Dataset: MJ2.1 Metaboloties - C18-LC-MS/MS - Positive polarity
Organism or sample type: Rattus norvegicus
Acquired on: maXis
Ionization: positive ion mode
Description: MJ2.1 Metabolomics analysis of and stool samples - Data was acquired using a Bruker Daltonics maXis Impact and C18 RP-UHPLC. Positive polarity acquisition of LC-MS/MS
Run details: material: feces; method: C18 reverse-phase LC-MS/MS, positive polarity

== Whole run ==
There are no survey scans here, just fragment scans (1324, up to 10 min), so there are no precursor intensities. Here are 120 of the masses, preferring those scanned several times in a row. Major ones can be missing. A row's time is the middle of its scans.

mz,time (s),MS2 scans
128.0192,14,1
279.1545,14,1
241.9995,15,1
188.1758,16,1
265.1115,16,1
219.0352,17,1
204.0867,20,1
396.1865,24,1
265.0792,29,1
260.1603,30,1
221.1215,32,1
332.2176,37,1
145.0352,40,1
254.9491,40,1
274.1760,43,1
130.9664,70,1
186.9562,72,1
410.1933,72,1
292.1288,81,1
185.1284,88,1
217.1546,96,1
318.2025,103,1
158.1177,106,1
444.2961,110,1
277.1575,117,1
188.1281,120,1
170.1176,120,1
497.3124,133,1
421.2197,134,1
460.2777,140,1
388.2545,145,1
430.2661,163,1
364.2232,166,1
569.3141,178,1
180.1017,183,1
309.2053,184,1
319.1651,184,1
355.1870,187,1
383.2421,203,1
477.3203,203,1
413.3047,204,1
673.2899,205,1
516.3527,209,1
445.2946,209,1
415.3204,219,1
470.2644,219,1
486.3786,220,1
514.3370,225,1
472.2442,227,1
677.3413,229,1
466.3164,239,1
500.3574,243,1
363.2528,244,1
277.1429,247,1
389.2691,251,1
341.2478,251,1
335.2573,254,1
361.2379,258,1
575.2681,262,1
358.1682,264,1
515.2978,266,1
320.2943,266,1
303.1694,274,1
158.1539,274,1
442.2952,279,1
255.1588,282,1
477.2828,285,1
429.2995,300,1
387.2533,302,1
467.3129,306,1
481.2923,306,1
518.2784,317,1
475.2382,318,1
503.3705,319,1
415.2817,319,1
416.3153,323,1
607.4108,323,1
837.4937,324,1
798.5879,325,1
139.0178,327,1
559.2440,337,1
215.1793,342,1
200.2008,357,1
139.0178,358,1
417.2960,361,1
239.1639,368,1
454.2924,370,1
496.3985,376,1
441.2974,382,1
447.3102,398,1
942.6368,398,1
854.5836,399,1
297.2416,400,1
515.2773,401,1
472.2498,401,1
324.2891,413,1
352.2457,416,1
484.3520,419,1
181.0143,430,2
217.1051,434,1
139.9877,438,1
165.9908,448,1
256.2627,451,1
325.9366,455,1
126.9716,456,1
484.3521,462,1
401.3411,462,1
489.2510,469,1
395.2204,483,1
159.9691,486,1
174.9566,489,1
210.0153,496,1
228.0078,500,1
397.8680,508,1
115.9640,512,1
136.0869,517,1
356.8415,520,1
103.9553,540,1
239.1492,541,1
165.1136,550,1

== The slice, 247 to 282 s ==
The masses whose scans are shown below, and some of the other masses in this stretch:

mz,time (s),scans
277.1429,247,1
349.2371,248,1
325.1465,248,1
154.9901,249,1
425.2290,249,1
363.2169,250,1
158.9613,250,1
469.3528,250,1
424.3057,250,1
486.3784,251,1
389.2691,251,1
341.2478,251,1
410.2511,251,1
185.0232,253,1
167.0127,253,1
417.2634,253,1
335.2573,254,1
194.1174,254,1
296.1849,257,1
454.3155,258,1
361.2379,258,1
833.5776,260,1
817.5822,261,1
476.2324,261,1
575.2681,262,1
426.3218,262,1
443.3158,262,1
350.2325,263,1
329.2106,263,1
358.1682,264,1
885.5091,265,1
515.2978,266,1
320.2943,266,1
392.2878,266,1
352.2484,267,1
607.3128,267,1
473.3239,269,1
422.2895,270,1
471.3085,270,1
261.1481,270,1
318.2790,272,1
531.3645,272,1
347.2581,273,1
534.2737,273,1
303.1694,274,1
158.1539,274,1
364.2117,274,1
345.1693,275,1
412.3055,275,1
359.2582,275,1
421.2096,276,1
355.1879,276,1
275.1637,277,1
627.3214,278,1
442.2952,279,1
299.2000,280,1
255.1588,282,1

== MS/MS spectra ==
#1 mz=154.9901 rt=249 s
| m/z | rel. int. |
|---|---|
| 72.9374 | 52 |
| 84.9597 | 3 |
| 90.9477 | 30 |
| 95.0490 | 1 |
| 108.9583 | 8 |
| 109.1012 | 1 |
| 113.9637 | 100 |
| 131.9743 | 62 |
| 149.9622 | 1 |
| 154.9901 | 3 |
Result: Reads as inorganic or metal-containing ion. (p = 0.80)

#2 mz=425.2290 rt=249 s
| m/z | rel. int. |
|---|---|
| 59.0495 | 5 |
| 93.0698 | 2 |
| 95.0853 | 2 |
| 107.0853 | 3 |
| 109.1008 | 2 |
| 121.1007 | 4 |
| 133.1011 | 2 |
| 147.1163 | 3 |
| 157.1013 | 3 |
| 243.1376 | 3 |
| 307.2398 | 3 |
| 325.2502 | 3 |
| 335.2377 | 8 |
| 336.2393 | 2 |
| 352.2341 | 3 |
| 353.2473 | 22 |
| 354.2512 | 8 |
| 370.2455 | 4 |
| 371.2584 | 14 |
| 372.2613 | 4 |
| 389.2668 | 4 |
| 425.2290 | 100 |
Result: Tentatively Dehydrocholic acid, CC(CCC(=O)O)C1CCC2C3C(=O)CC4CC(=O)CCC4(C)C3CC(=O)C12C or a related isomer (C24H34O5, [M+Na]+). (p = 0.59).
Chance of each structure for C24H34O5 [M+Na]+: Dehydrocholic acid, CC(CCC(=O)O)C1CCC2C3C(=O)CC4CC(=O)CCC4(C)C3CC(=O)C12C (0.11) | Telocinobufagin, CC12CCC(O)CC1(O)CCC1C2CCC2(C)C(c3ccc(=O)oc3)CCC12O (0.08) | Gamabufotalin, CC12CCC(O)CC1CCC1C2C(O)CC2(C)C(c3ccc(=O)oc3)CCC12O (0.08) | 12alpha-hydroxybufalin, CC12CCC(O)CC1CCC1C2CC(O)C2(C)C(c3ccc(=O)oc3)CCC12O (0.06) | Bufogenin B, CC12CCC(O)CC1CCC1C2CCC2(C)C(c3ccc(=O)oc3)C(O)CC12O (0.05) | none of these (0.62)

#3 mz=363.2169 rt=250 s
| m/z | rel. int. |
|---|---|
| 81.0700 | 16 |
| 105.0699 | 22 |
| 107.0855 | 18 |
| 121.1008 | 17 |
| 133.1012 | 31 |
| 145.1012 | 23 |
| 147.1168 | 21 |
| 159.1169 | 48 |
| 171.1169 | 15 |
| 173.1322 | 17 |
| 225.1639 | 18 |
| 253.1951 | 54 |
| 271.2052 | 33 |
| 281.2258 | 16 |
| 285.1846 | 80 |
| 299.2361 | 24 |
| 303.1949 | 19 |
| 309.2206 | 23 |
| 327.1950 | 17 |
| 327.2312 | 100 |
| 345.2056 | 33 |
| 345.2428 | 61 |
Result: Neutral losses: H2O to 345.2056, 2 H2O to 327.1950, C2H4O2 to 303.1949. Best ion formula, uncertain: C21H31O5+. This ion alone may not settle the call. (p = 0.70)

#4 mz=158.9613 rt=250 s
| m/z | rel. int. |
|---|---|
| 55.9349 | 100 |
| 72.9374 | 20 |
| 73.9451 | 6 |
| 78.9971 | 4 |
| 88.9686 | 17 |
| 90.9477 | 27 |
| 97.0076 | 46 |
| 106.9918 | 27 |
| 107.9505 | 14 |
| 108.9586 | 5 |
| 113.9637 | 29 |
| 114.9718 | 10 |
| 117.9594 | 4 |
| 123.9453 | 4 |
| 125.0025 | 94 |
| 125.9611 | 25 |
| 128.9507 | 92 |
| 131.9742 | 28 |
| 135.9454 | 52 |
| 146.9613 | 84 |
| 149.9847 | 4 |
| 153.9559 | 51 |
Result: Reads as salt cluster ion. (p = 0.80)

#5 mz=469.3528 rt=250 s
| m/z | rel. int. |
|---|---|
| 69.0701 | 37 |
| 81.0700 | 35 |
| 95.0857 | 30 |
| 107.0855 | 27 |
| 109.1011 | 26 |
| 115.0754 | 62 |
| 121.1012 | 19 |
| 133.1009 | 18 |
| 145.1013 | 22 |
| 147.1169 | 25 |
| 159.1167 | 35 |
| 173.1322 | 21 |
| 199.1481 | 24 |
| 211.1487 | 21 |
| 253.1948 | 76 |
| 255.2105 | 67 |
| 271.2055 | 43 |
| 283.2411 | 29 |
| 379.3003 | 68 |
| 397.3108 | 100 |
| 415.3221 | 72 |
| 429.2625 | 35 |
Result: Neutral losses: 3 H2O to 415.3221. C27H49O6+; most likely C27H48O6 as [M+H]+. No structure assigned. This scan alone may not settle the call. (p = 0.83)

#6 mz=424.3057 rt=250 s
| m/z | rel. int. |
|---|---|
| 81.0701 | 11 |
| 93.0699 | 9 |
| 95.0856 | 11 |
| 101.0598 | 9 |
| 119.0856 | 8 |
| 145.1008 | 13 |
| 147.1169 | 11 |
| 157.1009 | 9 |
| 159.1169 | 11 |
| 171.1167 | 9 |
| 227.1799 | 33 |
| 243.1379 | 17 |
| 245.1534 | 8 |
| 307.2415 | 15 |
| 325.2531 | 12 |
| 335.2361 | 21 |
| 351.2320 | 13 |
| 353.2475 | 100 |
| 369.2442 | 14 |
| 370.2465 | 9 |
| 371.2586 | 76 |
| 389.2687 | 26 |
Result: Neutral losses: H2O + NH3 to 389.2687. Likely CC(CCC(=O)O)C1CCC2C3C(=O)C(O)C4CC(O)CCC4(C)C3CCC12C or a close isomer (C24H38O5, [M+NH4]+). (p = 0.71).
Chance of each structure for C24H38O5 [M+NH4]+: CC(CCC(=O)O)C1CCC2C3C(=O)C(O)C4CC(O)CCC4(C)C3CCC12C (0.14) | none of these (0.86)

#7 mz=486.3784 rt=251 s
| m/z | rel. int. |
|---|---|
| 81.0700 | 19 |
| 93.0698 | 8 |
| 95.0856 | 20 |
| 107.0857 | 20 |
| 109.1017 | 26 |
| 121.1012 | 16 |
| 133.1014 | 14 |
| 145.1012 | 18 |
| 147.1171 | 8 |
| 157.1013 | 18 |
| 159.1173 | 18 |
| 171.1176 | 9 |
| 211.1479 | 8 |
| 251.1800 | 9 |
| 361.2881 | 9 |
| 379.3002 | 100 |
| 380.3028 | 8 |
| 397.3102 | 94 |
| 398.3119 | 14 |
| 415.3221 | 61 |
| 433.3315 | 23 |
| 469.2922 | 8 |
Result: Comes out with scan 5, and together they fit one molecule, C27H48O6, as [M+H]+ there and [M+NH4]+ here. The ion is then C27H52NO6+.

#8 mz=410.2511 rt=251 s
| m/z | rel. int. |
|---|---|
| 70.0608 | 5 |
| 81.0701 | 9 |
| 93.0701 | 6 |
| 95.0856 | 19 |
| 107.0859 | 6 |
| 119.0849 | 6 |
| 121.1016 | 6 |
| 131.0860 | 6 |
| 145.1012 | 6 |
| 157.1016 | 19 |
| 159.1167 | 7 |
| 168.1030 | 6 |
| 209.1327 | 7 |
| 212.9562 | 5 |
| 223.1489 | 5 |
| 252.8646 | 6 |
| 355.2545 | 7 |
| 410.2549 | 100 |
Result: Best ion formula, uncertain: C22H36NO6+. This scan alone may not settle the call. (p = 0.85)

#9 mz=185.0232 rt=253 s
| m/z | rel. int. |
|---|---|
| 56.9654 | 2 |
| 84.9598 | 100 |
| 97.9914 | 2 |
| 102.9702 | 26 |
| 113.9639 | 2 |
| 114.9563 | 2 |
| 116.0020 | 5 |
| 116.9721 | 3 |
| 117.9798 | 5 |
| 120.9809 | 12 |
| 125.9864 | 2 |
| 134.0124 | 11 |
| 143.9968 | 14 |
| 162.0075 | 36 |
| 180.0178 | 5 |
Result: Likely calcium adduct ion: CaC5H9N2O3+. (p = 0.93)

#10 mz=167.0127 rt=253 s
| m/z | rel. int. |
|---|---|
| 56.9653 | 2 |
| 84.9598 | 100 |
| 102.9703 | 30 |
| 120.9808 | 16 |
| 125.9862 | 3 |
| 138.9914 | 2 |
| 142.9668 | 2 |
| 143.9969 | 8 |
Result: Reads as inorganic or metal-containing ion. (p = 0.80)

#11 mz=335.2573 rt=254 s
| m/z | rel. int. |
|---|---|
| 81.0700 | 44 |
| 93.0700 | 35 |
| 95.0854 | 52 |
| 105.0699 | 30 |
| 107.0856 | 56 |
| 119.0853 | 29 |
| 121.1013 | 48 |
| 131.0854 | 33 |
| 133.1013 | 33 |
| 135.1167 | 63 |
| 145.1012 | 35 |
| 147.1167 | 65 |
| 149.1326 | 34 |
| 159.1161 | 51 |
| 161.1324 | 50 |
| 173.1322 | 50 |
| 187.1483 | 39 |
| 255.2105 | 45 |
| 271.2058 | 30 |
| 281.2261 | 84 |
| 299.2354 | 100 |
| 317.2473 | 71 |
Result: Neutral losses: H2O to 317.2473, 2 H2O to 299.2354, 3 H2O to 281.2261. The ion is C21H35O3+. (p = 1.00) Likely class: Steroids and steroid derivatives.

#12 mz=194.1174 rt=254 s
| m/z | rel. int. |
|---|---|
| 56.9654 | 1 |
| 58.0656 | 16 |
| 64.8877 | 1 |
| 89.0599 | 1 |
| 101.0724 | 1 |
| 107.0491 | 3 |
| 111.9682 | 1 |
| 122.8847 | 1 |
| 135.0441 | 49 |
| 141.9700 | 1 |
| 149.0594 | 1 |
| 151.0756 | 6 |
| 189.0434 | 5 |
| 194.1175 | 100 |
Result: Neutral losses: C3H9N to 135.0441. [M]+ of C11H16NO2; best candidate, uncertain: (4-carboxyphenyl)methyl-trimethylazanium, C[N+](C)(C)Cc1ccc(C(=O)O)cc1. (p = 0.57).
Chance of each structure for C11H16NO2 [M]+: (4-carboxyphenyl)methyl-trimethylazanium, C[N+](C)(C)Cc1ccc(C(=O)O)cc1 (0.57) | (3-carboxyphenyl)methyl-trimethylazanium, C[N+](C)(C)Cc1cccc(C(=O)O)c1 (0.06) | none of these (0.37)

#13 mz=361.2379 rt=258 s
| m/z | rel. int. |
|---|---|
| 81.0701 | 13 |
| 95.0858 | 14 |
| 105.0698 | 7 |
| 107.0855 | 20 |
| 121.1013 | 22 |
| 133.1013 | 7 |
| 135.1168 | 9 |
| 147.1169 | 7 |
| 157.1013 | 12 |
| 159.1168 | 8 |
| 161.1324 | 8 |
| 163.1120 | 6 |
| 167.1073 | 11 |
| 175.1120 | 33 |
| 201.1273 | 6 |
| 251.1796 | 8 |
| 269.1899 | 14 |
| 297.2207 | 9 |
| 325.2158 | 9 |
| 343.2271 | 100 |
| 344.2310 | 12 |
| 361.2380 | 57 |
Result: C22H33O4+; most likely C22H32O4 as [M+H]+. No structure assigned. (p = 0.94).
Chance of each structure for C22H32O4 [M+H]+: 9alpha-hydroxy-3-oxo-23,24-bisnorchol-4-en-22-oate, CC(C(=O)O)C1CCC2C3CCC4=CC(=O)CCC4(C)C3(O)CCC12C (0.06) | CC(C(=O)O)C1CCC2C3CCC4CC5CCC4(C)C3(O5)C(=O)CC12C (0.04) | CC(C(=O)O)C1CCC2C3=CC(=O)C4CC(O)CCC4(C)C3CCC21C (in silico) (0.03) | none of these (0.87)

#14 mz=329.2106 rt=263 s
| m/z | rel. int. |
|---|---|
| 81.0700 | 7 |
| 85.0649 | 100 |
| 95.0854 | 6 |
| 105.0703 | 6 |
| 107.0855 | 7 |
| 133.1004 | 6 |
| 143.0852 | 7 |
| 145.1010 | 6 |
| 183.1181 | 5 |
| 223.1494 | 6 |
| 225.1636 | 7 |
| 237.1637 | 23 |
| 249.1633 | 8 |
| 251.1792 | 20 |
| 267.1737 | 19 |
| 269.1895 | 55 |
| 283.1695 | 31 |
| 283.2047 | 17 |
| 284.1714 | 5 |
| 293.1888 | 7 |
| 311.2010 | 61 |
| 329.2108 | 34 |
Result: The ion is C21H29O3+. (p = 0.99)

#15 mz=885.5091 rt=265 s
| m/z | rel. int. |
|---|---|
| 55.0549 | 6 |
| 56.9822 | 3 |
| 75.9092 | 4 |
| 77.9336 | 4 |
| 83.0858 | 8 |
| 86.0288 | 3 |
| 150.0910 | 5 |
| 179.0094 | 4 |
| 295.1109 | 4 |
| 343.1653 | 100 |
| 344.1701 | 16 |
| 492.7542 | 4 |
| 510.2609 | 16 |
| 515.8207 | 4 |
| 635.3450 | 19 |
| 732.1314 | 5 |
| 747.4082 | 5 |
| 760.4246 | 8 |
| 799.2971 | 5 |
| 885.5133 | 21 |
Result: Low-mass fragments fit 83.0858 C6H11+, 55.0549 C4H7+.

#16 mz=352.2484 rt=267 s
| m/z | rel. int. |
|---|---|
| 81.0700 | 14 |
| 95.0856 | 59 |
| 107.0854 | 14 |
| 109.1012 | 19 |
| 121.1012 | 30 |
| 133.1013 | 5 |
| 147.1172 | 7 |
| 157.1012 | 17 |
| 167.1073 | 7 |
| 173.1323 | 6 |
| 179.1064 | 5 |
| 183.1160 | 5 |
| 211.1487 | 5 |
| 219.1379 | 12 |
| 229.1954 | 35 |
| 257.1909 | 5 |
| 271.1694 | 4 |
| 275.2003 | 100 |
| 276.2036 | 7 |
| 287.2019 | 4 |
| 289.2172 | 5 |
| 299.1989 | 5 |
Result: Fragment formulas: 275.2003 C18H27O2+, 229.1954 C17H25+, 157.1012 C12H13+, 121.1012 C9H13+, 109.1012 C8H13+, 95.0856 C7H11+. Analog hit: 6-acetyloxy-7-ethenyl-1,4a,7-trimethyl-3,4,4b,5,6,8,10,10a-octahydro-2H-phenanthrene-1-carboxylic acid | C=CC1(C)CC2=CCC3C(C)(C(=O)O)CCCC3(C)C2CC1OC(C)=O | [M+NH4]+ | delta -26.0157 | -C2H2. So [M+NH4]+ of C20H30O4. The link is tentative.

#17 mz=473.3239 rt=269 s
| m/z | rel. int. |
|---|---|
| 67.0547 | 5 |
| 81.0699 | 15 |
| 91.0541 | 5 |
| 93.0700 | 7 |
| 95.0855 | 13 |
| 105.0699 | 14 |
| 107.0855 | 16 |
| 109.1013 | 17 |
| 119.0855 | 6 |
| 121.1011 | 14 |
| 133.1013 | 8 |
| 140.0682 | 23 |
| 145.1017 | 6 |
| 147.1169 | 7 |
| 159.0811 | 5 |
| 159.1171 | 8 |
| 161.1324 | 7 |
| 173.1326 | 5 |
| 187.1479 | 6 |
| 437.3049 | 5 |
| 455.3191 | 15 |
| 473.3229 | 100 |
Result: Low-mass fragments fit 121.1011 C9H13+, 109.1013 C8H13+, 107.0855 C8H11+, 105.0699 C8H9+, 81.0699 C6H9+.

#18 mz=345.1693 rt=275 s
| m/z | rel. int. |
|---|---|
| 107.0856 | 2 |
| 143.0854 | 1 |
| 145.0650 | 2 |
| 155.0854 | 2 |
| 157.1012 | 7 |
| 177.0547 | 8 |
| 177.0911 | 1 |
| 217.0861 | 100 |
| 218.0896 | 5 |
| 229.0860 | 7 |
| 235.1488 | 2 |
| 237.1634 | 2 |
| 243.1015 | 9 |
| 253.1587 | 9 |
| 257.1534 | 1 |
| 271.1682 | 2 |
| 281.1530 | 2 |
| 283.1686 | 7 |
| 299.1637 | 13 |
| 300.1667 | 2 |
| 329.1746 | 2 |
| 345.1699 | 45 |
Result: The ion is C20H25O5+. (p = 1.00)

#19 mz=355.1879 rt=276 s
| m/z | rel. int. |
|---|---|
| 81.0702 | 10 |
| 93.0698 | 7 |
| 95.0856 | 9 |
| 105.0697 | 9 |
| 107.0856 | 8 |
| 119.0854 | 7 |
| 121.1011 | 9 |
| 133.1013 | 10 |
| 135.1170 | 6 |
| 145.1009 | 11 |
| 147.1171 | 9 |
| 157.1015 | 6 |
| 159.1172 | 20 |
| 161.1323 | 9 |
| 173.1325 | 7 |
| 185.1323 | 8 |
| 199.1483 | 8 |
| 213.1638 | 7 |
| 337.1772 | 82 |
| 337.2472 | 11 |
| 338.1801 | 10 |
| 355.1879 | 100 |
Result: C20H28NaO4+; most likely C20H28O4 as [M+Na]+. No structure assigned. (p = 0.94)

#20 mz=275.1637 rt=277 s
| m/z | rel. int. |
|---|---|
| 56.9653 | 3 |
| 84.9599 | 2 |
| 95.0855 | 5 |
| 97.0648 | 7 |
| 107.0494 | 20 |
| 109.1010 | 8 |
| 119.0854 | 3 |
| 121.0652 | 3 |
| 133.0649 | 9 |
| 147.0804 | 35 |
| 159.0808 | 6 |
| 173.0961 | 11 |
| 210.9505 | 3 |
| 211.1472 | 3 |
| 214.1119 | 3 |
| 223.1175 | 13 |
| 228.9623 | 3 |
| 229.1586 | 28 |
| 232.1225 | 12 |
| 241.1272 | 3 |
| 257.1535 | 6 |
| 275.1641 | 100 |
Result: The ion is C17H23O3+. (p = 0.95)

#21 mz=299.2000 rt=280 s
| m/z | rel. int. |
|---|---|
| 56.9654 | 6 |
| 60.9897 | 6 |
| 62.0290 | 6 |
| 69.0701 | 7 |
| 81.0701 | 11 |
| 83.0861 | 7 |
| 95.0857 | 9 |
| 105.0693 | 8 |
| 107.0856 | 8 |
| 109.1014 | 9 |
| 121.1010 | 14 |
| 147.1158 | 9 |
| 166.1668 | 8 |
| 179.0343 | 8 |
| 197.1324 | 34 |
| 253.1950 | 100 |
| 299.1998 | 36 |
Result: The ion is C20H27O2+. (p = 1.00)

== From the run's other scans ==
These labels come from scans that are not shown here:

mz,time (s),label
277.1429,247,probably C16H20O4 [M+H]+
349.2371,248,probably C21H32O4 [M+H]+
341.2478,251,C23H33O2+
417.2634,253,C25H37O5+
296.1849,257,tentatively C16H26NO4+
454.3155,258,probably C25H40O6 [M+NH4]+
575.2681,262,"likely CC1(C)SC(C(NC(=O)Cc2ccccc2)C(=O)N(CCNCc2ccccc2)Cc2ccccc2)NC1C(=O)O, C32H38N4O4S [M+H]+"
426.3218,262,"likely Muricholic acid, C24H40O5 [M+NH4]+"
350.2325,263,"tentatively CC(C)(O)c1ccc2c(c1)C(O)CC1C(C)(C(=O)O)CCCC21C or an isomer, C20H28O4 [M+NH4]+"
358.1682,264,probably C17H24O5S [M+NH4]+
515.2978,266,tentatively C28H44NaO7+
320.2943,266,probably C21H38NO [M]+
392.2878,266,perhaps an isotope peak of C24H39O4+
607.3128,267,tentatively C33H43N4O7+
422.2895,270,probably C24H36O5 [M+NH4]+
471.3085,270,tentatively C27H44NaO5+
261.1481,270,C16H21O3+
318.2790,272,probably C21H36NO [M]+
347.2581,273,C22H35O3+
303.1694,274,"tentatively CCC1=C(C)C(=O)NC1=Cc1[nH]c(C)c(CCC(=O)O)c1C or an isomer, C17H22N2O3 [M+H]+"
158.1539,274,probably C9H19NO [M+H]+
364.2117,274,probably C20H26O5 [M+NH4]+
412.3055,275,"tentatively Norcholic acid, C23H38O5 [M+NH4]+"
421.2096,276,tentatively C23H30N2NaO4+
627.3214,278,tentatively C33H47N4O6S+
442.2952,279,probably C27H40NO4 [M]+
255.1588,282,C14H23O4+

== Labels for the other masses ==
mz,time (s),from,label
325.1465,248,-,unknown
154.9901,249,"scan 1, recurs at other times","probably an inorganic or metal-containing ion (perhaps background, or a peak's tail)"
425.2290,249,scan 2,"tentatively Dehydrocholic acid or an isomer, C24H34O5 [M+Na]+"
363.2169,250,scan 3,tentatively C21H31O5+
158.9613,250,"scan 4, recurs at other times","probably a salt cluster ion (perhaps background, or a peak's tail)"
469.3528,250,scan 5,probably C27H48O6 [M+H]+
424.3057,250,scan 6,"likely CC(CCC(=O)O)C1CCC2C3C(=O)C(O)C4CC(O)CCC4(C)C3CCC12C or an isomer, C24H38O5 [M+NH4]+"
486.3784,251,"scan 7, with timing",probably [M+NH4]+ of the molecule that gives 469.3528 (C27H48O6)
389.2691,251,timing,probably [M+H-H2O]+ of the molecule that gives 424.3057 (C24H38O5)
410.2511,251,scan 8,tentatively C22H36NO6+
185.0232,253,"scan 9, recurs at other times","probably a calcium adduct ion (perhaps background, or a peak's tail)"
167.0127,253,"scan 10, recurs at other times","probably an inorganic or metal-containing ion (perhaps background, or a peak's tail)"
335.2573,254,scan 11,C21H35O3+
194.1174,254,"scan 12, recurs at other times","tentatively (4-carboxyphenyl)methyl-trimethylazanium, C11H16NO2 [M]+, usually a lab contaminant (perhaps background, or a peak's tail)"
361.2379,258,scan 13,probably C22H32O4 [M+H]+
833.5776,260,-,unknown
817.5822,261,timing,probably [2M+H]+ of the molecule that gives 426.3218 (likely Muricholic acid)
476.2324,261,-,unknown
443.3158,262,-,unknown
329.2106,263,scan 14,C21H29O3+
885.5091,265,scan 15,unknown
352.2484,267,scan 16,probably C20H30O4 [M+NH4]+
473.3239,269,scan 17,unknown
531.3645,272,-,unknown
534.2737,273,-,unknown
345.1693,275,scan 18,C20H25O5+
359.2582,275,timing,probably [M+H-2H2O]+ of the molecule that gives 412.3055 (tentatively Norcholic acid)
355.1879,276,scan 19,probably C20H28O4 [M+Na]+
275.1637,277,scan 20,C17H23O3+
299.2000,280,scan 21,C20H27O2+

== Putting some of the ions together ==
- At 250 s, 2 masses probably come from one molecule, C27H48O6: 469.3528 [M+H]+ and 486.3784 [M+NH4]+.
- At 250 s, 2 masses probably come from one molecule, likely CC(CCC(=O)O)C1CCC2C3C(=O)C(O)C4CC(O)CCC4(C)C3CCC12C or an isomer (C24H38O5): 424.3057 [M+NH4]+ and 389.2691 [M+H-H2O]+.
- At 262 s, 2 masses probably come from one molecule, likely Muricholic acid (C24H40O5): 426.3218 [M+NH4]+ and 817.5822 [2M+H]+.
- At 275 s, 2 masses probably come from one molecule, tentatively Norcholic acid (C23H38O5): 412.3055 [M+NH4]+ and 359.2582 [M+H-2H2O]+.